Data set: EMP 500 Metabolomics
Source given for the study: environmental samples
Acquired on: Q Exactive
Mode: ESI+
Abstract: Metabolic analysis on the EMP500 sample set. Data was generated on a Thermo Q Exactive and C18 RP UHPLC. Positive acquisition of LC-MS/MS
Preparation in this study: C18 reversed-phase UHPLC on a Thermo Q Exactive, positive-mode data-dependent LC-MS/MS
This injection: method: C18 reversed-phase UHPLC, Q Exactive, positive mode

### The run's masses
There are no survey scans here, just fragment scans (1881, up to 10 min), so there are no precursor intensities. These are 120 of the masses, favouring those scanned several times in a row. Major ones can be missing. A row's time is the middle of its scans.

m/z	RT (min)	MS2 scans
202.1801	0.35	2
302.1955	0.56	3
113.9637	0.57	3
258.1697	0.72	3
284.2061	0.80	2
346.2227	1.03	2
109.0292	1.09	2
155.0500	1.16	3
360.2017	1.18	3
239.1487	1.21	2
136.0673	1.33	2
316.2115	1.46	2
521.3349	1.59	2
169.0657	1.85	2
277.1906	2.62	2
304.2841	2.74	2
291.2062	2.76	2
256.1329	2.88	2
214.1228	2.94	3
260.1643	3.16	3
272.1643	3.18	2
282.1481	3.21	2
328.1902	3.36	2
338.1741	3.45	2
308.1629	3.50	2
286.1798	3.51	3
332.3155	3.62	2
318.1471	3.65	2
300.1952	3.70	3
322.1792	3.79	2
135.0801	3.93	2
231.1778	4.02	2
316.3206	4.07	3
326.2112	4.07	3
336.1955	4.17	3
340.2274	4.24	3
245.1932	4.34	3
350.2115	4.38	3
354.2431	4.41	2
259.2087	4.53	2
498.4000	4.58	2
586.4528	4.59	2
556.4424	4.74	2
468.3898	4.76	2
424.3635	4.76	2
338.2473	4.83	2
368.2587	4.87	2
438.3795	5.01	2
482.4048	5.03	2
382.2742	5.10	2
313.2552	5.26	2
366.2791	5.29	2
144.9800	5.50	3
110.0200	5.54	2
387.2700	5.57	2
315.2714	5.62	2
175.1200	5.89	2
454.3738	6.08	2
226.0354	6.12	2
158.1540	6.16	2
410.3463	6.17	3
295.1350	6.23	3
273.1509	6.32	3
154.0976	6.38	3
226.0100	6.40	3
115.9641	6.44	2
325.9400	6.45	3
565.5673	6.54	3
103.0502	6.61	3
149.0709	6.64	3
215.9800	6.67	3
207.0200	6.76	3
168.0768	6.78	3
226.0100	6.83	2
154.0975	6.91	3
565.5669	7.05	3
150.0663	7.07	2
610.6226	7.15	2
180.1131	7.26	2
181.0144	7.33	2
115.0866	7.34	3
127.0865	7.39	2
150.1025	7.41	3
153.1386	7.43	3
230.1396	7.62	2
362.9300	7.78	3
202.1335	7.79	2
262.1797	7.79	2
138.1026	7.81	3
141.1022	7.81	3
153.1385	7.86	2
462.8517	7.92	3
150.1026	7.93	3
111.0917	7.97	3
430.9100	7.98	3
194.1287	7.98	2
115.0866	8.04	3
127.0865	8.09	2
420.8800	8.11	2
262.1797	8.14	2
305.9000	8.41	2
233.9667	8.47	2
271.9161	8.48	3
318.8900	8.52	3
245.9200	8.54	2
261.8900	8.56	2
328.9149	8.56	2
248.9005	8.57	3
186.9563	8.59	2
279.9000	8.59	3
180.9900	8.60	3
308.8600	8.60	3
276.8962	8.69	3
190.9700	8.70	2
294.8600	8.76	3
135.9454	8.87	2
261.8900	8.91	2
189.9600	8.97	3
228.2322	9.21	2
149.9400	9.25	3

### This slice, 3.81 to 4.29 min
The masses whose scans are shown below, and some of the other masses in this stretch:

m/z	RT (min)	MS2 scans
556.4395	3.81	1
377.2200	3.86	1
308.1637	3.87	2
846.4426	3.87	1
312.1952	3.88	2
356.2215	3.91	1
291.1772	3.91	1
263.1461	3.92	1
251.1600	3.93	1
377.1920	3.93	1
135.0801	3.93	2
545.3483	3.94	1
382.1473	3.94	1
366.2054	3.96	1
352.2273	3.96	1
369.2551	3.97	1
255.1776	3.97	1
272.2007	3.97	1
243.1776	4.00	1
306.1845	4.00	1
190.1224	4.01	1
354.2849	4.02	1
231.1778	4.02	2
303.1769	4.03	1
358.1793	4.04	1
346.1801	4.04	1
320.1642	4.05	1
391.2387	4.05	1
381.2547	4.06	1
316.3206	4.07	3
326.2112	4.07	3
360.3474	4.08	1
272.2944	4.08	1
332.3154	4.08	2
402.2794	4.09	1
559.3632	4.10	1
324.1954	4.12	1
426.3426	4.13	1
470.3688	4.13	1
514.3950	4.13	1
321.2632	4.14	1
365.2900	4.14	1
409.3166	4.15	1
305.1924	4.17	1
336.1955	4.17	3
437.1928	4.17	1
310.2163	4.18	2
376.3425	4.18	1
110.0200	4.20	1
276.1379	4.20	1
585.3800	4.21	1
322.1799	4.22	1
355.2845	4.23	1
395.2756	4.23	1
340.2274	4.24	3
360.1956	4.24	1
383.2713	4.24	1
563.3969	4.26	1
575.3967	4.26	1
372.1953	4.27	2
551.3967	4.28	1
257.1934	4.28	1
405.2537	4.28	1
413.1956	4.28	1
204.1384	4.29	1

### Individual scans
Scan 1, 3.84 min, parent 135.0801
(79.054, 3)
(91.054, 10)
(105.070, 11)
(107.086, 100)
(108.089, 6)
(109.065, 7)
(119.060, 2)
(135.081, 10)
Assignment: Ion C9H11O+, likely [M+H]+ of C9H10O; structure open. (p = 0.88). Likely class: Benzene and substituted derivatives.
Ranked candidates for C9H10O [M+H]+: 3,4-Dimethylbenzaldehyde, Cc1ccc(C=O)cc1C: 0.15; 2,4-Dimethylbenzaldehyde, Cc1ccc(C=O)c(C)c1: 0.07; 3,5-Dimethylbenzaldehyde, Cc1cc(C)cc(C=O)c1: 0.04; other: 0.74
Peak formulas, by exact mass: 135.081 C9H11O+ (precursor); 109.065 C7H9O+ (loss of C2H2); 107.086 C8H11+ (loss of CO); 105.070 C8H9+ (loss of CH2O); 91.054 C7H7+ (loss of C2H4O)

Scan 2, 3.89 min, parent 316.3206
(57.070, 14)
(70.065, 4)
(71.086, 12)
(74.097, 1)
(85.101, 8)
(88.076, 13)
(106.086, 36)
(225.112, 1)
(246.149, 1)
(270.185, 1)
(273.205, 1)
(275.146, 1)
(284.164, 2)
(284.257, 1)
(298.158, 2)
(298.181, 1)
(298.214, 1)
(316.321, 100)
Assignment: The ion is C19H42NO2+. (p = 1.00).
Peak formulas, by exact mass: 316.321 C19H42NO2+ (precursor); 85.101 C6H13+; 71.086 C5H11+; 57.070 C4H9+

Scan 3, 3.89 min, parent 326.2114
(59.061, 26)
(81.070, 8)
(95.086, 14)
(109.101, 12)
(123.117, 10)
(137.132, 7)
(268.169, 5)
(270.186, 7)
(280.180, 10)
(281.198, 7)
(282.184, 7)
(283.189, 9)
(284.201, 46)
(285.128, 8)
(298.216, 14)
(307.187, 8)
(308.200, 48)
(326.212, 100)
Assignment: The ion is C21H28NO2+. (p = 0.99).
Peak formulas, by exact mass: 326.212 C21H28NO2+ (precursor); 308.200 C21H26NO+ (loss of H2O); 298.216 C20H28NO+ (loss of CO); 284.201 C19H26NO+ (loss of C2H2O); 282.184 C19H24NO+ (loss of C2H4O); 270.186 C18H24NO+ (loss of C3H4O); 268.169 C18H22NO+ (loss of C3H6O); 137.132 C10H17+; 123.117 C9H15+; 109.101 C8H13+; 95.086 C7H11+; 81.070 C6H9+

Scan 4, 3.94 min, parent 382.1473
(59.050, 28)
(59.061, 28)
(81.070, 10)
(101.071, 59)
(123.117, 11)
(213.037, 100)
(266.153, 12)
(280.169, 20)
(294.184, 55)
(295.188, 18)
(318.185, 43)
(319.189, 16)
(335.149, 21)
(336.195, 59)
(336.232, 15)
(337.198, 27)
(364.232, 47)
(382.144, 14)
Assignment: By mass alone: 123.117 C9H15+, 101.071 C4H9N2O+, 81.070 C6H9+, 59.061 C2H7N2+, 59.050 C3H7O+.

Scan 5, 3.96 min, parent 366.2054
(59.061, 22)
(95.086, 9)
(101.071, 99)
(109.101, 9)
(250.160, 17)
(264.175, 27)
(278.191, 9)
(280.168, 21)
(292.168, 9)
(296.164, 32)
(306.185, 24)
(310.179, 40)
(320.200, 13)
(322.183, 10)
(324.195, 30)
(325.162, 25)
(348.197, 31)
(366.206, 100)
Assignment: Best ion formula, uncertain: C23H28NO3+. This ion alone may not settle the call. (p = 0.50).
Peak formulas, by exact mass: 366.206 C23H28NO3+ (precursor); 348.197 C23H26NO2+ (loss of H2O); 324.195 C21H26NO2+ (loss of C2H2O); 320.200 C22H26NO+ (loss of CH2O2); 310.179 C20H24NO2+ (loss of C3H4O); 306.185 C21H24NO+ (loss of C2H4O2); 296.164 C19H22NO2+ (loss of C4H6O); 280.168 C19H22NO+ (loss of C4H6O2); 278.191 C20H24N+ (loss of C3H4O3); 264.175 C19H22N+; 250.160 C18H20N+; 109.101 C8H13+; 95.086 C7H11+

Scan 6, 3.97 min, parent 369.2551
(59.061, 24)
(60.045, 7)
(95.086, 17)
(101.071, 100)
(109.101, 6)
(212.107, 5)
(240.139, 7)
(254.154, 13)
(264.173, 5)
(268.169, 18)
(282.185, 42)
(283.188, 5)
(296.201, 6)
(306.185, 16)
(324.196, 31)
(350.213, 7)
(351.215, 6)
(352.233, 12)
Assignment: Ranked ion formulas (unconfirmed): C23H33N2O2+ 0.68. Top candidate: [M+H]+ of C23H32N2O2. If C23H33N2O2+: assigned product ions: 324.196 C21H26NO2+, 306.185 C21H24NO+, 296.201 C20H26NO+, 282.185 C19H24NO+, 268.169 C18H22NO+, 254.154 C17H20NO+, 240.139 C16H18NO+, 212.107 C14H14NO+, 109.101 C8H13+, 101.071 C4H9N2O+, 95.086 C7H11+, 60.045 C2H6NO+, 59.061 C2H7N2+.

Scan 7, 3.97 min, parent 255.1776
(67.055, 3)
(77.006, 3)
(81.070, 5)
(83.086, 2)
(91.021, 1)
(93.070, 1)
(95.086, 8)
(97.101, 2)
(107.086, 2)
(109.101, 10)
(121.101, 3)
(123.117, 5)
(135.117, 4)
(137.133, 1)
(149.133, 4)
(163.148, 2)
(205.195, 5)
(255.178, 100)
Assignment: Best ion formula, uncertain: C15H27OS+. (p = 0.76).
Peak formulas, by exact mass: 255.178 C15H27OS+ (precursor); 205.195 C15H25+ (loss of H2OS); 163.148 C12H19+ (loss of C3H8OS); 149.133 C11H17+; 137.133 C10H17+; 135.117 C10H15+; 123.117 C9H15+; 121.101 C9H13+; 109.101 C8H13+; 107.086 C8H11+; 97.101 C7H13+; 95.086 C7H11+; 93.070 C7H9+; 91.021 C3H7OS+; 83.086 C6H11+; 81.070 C6H9+; 77.006 C2H5OS+; 67.055 C5H7+

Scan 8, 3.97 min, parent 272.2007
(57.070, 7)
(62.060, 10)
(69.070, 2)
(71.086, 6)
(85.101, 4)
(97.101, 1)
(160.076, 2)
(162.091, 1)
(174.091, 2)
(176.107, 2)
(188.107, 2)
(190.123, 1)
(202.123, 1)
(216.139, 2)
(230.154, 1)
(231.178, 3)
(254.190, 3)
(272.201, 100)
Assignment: The ion is C18H26NO+. (p = 0.96).
Peak formulas, by exact mass: 272.201 C18H26NO+ (precursor); 254.190 C18H24N+ (loss of H2O); 230.154 C15H20NO+ (loss of C3H6); 216.139 C14H18NO+ (loss of C4H8); 202.123 C13H16NO+ (loss of C5H10); 190.123 C12H16NO+ (loss of C6H10); 188.107 C12H14NO+ (loss of C6H12); 176.107 C11H14NO+ (loss of C7H12); 174.091 C11H12NO+ (loss of C7H14); 162.091 C10H12NO+; 160.076 C10H10NO+; 97.101 C7H13+; 85.101 C6H13+; 71.086 C5H11+; 69.070 C5H9+; 62.060 C2H8NO+; 57.070 C4H9+

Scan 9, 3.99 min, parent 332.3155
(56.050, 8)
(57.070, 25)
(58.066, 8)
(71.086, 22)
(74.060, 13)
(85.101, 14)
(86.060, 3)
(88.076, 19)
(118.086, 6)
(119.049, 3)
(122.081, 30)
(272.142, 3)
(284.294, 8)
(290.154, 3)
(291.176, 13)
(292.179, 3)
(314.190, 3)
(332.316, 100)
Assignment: Best ion formula, uncertain: C19H42NO3+. A better scan would help confirm this. (p = 0.78).
Peak formulas, by exact mass: 332.316 C19H42NO3+ (precursor); 284.294 C18H38NO+ (loss of CH4O2); 122.081 C4H12NO3+; 118.086 C5H12NO2+; 88.076 C4H10NO+; 86.060 C4H8NO+; 85.101 C6H13+; 74.060 C3H8NO+; 71.086 C5H11+; 58.066 C3H8N+; 57.070 C4H9+; 56.050 C3H6N+

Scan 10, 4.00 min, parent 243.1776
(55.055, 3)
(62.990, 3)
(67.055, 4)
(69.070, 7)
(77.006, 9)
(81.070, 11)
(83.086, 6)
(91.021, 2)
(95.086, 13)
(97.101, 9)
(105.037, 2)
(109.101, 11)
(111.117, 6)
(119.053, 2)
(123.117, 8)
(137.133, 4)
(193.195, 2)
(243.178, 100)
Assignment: Best ion formula, uncertain: C14H27OS+. A better scan would help confirm this. (p = 0.88).
Peak formulas, by exact mass: 243.178 C14H27OS+ (precursor); 193.195 C14H25+ (loss of H2OS); 137.133 C10H17+; 123.117 C9H15+; 119.053 C5H11OS+; 111.117 C8H15+; 109.101 C8H13+; 105.037 C4H9OS+; 97.101 C7H13+; 95.086 C7H11+; 91.021 C3H7OS+; 83.086 C6H11+; 81.070 C6H9+; 77.006 C2H5OS+; 69.070 C5H9+; 67.055 C5H7+; 62.990 CH3OS+; 55.055 C4H7+

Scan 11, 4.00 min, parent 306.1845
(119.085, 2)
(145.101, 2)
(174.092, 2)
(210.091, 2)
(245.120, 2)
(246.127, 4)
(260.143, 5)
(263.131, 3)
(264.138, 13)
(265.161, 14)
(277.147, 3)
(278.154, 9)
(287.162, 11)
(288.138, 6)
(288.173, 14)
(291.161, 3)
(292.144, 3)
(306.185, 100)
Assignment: Neutral losses: H2O to 288.173, C2H4 to 278.154, C3H6 to 264.138, C2H6O to 260.143. By mass alone: 145.101 C11H13+, 119.085 C9H11+.

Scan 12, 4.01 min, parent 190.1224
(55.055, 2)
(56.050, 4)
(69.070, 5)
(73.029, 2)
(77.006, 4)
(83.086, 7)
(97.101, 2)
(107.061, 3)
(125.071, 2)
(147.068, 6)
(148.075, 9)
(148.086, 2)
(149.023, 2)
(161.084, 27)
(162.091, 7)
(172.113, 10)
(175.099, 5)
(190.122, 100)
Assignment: The ion is C12H16NO+. (p = 1.00).
Peak formulas, by exact mass: 190.122 C12H16NO+ (precursor); 175.099 C11H13NO+•; 172.113 C12H14N+ (loss of H2O); 162.091 C10H12NO+ (loss of C2H4); 161.084 C10H11NO+•; 148.075 C9H10NO+ (loss of C3H6); 147.068 C9H9NO+•; 97.101 C7H13+ (loss of C5H3NO); 83.086 C6H11+; 69.070 C5H9+; 56.050 C3H6N+; 55.055 C4H7+

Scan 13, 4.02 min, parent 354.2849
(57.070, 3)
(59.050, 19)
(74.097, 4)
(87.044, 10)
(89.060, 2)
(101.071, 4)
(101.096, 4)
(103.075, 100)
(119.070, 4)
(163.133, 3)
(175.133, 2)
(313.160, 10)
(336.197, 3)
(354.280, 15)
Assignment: Ion C17H40NO6+, likely [M+NH4]+ of C17H36O6; structure open. (p = 0.93). Likely class: Organooxygen compounds.
Ranked candidates for C17H36O6 [M+NH4]+: CCCCOCCOCCOCOCCOCCOCCCC: 0.42; other: 0.58
Peak formulas, by exact mass: 103.075 C5H11O2+; 87.044 C4H7O2+; 59.050 C3H7O+

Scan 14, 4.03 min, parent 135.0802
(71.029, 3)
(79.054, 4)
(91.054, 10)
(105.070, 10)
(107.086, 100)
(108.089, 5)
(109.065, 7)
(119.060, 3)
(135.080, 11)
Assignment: Ion C9H11O+, likely [M+H]+ of C9H10O; structure open. (p = 0.88). Likely class: Benzene and substituted derivatives.
Ranked candidates for C9H10O [M+H]+: 3,4-Dimethylbenzaldehyde, Cc1ccc(C=O)cc1C: 0.15; 2,4-Dimethylbenzaldehyde, Cc1ccc(C=O)c(C)c1: 0.07; 3,5-Dimethylbenzaldehyde, Cc1cc(C)cc(C=O)c1: 0.04; other: 0.74
Peak formulas, by exact mass: 135.080 C9H11O+ (precursor); 109.065 C7H9O+ (loss of C2H2); 107.086 C8H11+ (loss of CO); 105.070 C8H9+ (loss of CH2O); 91.054 C7H7+ (loss of C2H4O)

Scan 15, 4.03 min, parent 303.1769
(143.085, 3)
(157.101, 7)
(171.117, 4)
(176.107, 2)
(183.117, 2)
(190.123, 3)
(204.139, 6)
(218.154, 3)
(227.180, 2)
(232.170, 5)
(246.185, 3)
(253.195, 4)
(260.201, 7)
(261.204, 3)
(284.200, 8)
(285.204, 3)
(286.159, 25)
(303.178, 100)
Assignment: By mass alone: 171.117 C13H15+, 157.101 C12H13+, 143.085 C11H11+.

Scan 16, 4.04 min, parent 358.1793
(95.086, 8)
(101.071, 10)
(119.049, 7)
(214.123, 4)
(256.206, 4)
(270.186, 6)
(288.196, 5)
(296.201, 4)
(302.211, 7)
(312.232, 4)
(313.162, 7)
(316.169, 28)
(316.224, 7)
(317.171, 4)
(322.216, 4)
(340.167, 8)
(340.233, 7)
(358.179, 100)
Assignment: Best ion formula, uncertain: C22H25NNaO2+. This ion alone may not settle the call. (p = 0.62).
Peak formulas, by exact mass: 358.179 C22H25NNaO2+ (precursor); 340.167 C22H23NNaO+ (loss of H2O); 270.186 C18H24NO+ (loss of C4HNaO); 214.123 C14H16NO+; 119.049 C8H7O+; 95.086 C7H11+

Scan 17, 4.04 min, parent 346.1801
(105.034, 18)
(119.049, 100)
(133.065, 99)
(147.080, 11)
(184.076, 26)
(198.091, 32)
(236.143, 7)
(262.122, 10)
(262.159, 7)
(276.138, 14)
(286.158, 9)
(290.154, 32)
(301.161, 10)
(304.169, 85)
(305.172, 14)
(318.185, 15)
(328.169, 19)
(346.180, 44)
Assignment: The ion is C23H24NO2+. (p = 0.99).
Peak formulas, by exact mass: 346.180 C23H24NO2+ (precursor); 328.169 C23H22NO+ (loss of H2O); 318.185 C22H24NO+ (loss of CO); 304.169 C21H22NO+ (loss of C2H2O); 290.154 C20H20NO+ (loss of C3H4O); 286.158 C21H20N+ (loss of C2H4O2); 276.138 C19H18NO+ (loss of C4H6O); 262.159 C19H20N+ (loss of C4H4O2); 262.122 C18H16NO+ (loss of C5H8O); 236.143 C17H18N+; 198.091 C13H12NO+; 184.076 C12H10NO+; 147.080 C10H11O+; 133.065 C9H9O+; 119.049 C8H7O+; 105.034 C7H5O+

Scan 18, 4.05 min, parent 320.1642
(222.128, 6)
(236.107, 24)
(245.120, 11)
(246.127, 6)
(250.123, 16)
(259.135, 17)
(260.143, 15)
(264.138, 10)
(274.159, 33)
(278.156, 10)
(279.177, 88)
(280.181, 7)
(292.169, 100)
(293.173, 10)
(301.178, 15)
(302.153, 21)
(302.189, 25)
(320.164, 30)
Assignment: Neutral losses: H2O to 302.153, CO to 292.169, CH2O2 to 274.159, C2H4O2 to 260.143.

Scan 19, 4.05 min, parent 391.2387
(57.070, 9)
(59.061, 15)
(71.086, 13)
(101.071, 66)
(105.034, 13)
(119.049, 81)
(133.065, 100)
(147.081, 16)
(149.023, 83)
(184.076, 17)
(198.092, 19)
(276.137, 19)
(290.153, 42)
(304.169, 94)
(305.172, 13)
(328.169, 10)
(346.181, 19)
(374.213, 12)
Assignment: Ranked ion formulas (unconfirmed): C17H35N4O4S+ 0.23. Neutral losses: NH3 to 374.213, C2H7N to 346.181. By mass alone: 101.071 C4H9N2O+, 71.086 C5H11+, 59.061 C2H7N2+, 57.070 C4H9+.

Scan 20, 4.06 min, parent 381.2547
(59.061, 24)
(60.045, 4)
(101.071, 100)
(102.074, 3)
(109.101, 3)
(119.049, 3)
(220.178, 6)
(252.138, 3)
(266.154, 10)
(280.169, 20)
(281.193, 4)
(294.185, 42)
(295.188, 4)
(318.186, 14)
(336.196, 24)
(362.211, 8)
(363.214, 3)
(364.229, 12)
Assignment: Best ion formula, uncertain: C24H33N2O2+. (p = 0.66).
Peak formulas, by exact mass: 364.229 C24H30NO2+ (loss of NH3); 336.196 C22H26NO2+ (loss of C2H7N); 318.186 C22H24NO+; 294.185 C20H24NO+ (loss of C4H9NO); 280.169 C19H22NO+; 266.154 C18H20NO+; 101.071 C4H9N2O+; 60.045 C2H6NO+; 59.061 C2H7N2+

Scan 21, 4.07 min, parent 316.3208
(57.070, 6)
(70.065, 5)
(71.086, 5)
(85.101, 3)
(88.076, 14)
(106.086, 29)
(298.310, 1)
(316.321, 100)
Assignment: The ion is C19H42NO2+. (p = 1.00).
Peak formulas, by exact mass: 316.321 C19H42NO2+ (precursor); 85.101 C6H13+; 71.086 C5H11+; 57.070 C4H9+

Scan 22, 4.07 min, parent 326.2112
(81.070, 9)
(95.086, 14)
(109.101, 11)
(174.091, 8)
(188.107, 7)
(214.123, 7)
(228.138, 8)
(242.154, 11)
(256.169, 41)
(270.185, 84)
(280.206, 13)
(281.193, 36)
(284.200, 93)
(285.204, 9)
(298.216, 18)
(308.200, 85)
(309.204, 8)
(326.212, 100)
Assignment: The ion is C21H28NO2+. (p = 0.99).
Peak formulas, by exact mass: 326.212 C21H28NO2+ (precursor); 308.200 C21H26NO+ (loss of H2O); 298.216 C20H28NO+ (loss of CO); 284.200 C19H26NO+ (loss of C2H2O); 280.206 C20H26N+ (loss of CH2O2); 270.185 C18H24NO+ (loss of C3H4O); 256.169 C17H22NO+ (loss of C4H6O); 242.154 C16H20NO+ (loss of C5H8O); 228.138 C15H18NO+ (loss of C6H10O); 214.123 C14H16NO+; 188.107 C12H14NO+; 174.091 C11H12NO+; 109.101 C8H13+; 95.086 C7H11+; 81.070 C6H9+

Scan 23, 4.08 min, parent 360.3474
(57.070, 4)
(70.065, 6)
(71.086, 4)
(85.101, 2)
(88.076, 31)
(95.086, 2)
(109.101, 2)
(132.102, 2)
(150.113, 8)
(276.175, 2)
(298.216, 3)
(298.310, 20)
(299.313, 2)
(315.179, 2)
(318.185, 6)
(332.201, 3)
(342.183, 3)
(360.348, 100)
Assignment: Ion C21H46NO3+, likely [M+H]+ of C21H45NO3; structure open. (p = 0.92). Likely class: Organonitrogen compounds.
Ranked candidates for C21H45NO3 [M+H]+: CCCCCCCCCCCCCCCN(CCO)CCOCCO (in silico): 0.22; other: 0.78
Peak formulas, by exact mass: 360.348 C21H46NO3+ (precursor); 298.310 C19H40NO+ (loss of C2H6O2); 150.113 C6H16NO3+; 132.102 C6H14NO2+; 109.101 C8H13+; 95.086 C7H11+; 88.076 C4H10NO+; 85.101 C6H13+; 71.086 C5H11+; 70.065 C4H8N+; 57.070 C4H9+

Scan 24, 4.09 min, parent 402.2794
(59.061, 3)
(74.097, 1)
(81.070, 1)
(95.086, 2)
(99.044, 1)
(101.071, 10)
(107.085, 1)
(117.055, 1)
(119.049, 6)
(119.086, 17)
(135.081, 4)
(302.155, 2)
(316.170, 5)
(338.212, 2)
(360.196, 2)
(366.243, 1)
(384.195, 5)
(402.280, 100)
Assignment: By mass alone: 135.081 C9H11O+, 119.086 C9H11+, 117.055 C5H9O3+, 107.085 C8H11+, 101.071 C4H9N2O+, 95.086 C7H11+, 81.070 C6H9+, 74.097 C4H12N+, 59.061 C2H7N2+.

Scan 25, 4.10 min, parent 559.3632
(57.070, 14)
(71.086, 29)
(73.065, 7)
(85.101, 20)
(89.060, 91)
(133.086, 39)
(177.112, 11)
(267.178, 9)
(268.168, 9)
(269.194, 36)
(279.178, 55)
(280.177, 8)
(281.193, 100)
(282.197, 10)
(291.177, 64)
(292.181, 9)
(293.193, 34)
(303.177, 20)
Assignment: By mass alone: 89.060 C4H9O2+, 85.101 C6H13+, 73.065 C4H9O+, 71.086 C5H11+, 57.070 C4H9+. Often a marker: 89.060 (polyethylene glycol unit); isomers are possible.

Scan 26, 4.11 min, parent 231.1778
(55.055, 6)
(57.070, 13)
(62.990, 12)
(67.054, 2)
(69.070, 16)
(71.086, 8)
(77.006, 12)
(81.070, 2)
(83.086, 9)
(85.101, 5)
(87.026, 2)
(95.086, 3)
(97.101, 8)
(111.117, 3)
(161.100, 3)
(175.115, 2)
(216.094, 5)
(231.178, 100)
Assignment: Ion C13H27OS+, likely [M+H]+ of C13H26OS; structure open. (p = 0.76).
Ranked candidates for C13H26OS [M+H]+: 1-sulfinyltridecane, CCCCCCCCCCCCC=S=O: 0.11; other: 0.89
Peak formulas, by exact mass: 231.178 C13H27OS+ (precursor); 175.115 C9H19OS+ (loss of C4H8); 161.100 C8H17OS+ (loss of C5H10); 111.117 C8H15+; 97.101 C7H13+; 95.086 C7H11+; 87.026 C4H7S+; 85.101 C6H13+; 83.086 C6H11+; 81.070 C6H9+; 77.006 C2H5OS+; 71.086 C5H11+; 69.070 C5H9+; 67.054 C5H7+; 62.990 CH3OS+; 57.070 C4H9+; 55.055 C4H7+

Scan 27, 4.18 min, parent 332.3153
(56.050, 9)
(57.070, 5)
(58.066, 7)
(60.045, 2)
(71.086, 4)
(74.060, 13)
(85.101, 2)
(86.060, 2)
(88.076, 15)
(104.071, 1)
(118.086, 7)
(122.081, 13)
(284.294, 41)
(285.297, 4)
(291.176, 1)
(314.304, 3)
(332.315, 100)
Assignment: The ion is C19H42NO3+. (p = 0.97). Likely class: Organonitrogen compounds.
Peak formulas, by exact mass: 332.315 C19H42NO3+ (precursor); 314.304 C19H40NO2+ (loss of H2O); 284.294 C18H38NO+ (loss of CH4O2); 122.081 C4H12NO3+; 118.086 C5H12NO2+; 88.076 C4H10NO+; 86.060 C4H8NO+; 85.101 C6H13+; 74.060 C3H8NO+; 71.086 C5H11+; 60.045 C2H6NO+; 58.066 C3H8N+; 57.070 C4H9+; 56.050 C3H6N+

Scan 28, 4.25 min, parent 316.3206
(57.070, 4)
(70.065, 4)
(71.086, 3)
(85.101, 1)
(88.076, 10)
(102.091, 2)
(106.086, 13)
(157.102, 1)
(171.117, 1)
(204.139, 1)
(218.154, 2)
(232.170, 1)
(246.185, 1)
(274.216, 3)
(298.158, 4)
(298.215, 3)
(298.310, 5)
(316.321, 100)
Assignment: Ion C19H42NO2+, likely [M+H]+ of C19H41NO2; structure open. (p = 0.83).
Ranked candidates: 2-[2-hydroxyethyl(pentadecyl)amino]ethanol, CCCCCCCCCCCCCCCN(CCO)CCO as [M+H]+: 0.38; FA 19:0, CCCCCCCCCCCCCCCCCCC(=O)O as [M+NH4]+: 0.09; Methyl stearate, CCCCCCCCCCCCCCCCCC(=O)OC as [M+NH4]+: 0.08; other: 0.45
Peak formulas, by exact mass: 316.321 C19H42NO2+ (precursor); 298.310 C19H40NO+ (loss of H2O); 106.086 C4H12NO2+; 102.091 C5H12NO+; 88.076 C4H10NO+; 85.101 C6H13+; 71.086 C5H11+; 70.065 C4H8N+; 57.070 C4H9+

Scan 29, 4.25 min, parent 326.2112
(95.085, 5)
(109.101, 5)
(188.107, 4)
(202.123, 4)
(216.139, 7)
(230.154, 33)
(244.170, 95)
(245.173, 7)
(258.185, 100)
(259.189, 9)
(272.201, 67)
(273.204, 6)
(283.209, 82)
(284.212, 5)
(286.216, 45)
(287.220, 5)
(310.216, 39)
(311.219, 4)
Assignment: Best ion formula, uncertain: C21H28NO2+. (p = 0.81).
Peak formulas, by exact mass: 272.201 C18H26NO+ (loss of C3H2O); 258.185 C17H24NO+ (loss of C4H4O); 244.170 C16H22NO+ (loss of C5H6O); 230.154 C15H20NO+ (loss of C6H8O); 216.139 C14H18NO+; 188.107 C12H14NO+; 109.101 C8H13+; 95.085 C7H11+

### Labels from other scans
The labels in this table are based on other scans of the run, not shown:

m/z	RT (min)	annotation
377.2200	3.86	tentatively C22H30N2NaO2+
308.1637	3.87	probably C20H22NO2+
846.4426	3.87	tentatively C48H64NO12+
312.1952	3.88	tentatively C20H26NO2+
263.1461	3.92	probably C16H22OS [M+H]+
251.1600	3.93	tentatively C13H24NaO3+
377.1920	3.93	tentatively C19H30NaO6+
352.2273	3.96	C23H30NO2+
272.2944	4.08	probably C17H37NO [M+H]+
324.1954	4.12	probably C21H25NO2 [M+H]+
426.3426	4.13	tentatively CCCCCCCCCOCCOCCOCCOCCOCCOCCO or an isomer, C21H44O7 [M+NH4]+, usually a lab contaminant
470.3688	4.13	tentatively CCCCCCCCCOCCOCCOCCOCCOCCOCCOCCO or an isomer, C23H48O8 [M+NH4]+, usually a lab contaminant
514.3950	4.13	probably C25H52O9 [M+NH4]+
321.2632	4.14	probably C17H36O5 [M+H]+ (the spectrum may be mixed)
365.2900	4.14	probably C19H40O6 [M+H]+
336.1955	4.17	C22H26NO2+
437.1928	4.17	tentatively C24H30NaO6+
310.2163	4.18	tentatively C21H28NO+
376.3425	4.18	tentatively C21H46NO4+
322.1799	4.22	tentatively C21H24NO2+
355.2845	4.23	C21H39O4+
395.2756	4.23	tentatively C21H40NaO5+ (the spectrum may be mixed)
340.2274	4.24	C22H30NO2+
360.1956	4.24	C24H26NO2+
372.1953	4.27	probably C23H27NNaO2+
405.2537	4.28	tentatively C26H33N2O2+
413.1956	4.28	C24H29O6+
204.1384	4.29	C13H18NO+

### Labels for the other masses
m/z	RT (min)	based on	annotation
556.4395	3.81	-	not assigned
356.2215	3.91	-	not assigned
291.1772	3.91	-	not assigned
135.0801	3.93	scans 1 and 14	probably C9H10O [M+H]+
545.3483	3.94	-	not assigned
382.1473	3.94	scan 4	not assigned
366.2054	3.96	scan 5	tentatively C23H28NO3+
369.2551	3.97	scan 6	not assigned
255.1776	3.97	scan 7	tentatively C15H27OS+
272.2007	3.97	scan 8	C18H26NO+
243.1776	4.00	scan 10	tentatively C14H27OS+
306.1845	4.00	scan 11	not assigned
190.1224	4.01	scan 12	C12H16NO+
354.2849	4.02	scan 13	probably C17H36O6 [M+NH4]+
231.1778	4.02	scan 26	probably C13H26OS [M+H]+
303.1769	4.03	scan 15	not assigned
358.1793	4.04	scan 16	tentatively C22H25NNaO2+
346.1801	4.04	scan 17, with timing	C23H24NO2+, though it may just be [M+Na]+ of the molecule that gives 324.1954 (C21H25NO2)
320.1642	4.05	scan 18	not assigned
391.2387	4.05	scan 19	not assigned
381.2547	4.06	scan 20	tentatively C24H33N2O2+
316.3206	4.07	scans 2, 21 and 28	probably C19H41NO2 [M+H]+
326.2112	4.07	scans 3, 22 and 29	C21H28NO2+
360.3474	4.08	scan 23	probably C21H45NO3 [M+H]+
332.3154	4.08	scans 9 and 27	tentatively C19H42NO3+
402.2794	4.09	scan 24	not assigned
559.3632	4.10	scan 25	not assigned
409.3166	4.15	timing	probably [M+H]+ of the molecule that gives 426.3426 (tentatively CCCCCCCCCOCCOCCOCCOCCOCCOCCO or an isomer), usually a lab contaminant
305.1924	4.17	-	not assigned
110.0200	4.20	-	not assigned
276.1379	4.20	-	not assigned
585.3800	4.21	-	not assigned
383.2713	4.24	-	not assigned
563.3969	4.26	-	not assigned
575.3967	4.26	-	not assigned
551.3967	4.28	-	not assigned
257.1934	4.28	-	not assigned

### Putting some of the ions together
- At 4.13 min, 2 masses probably come from one molecule, tentatively CCCCCCCCCOCCOCCOCCOCCOCCOCCO or an isomer (C21H44O7), usually a lab contaminant: 426.3426 [M+NH4]+ and 409.3166 [M+H]+.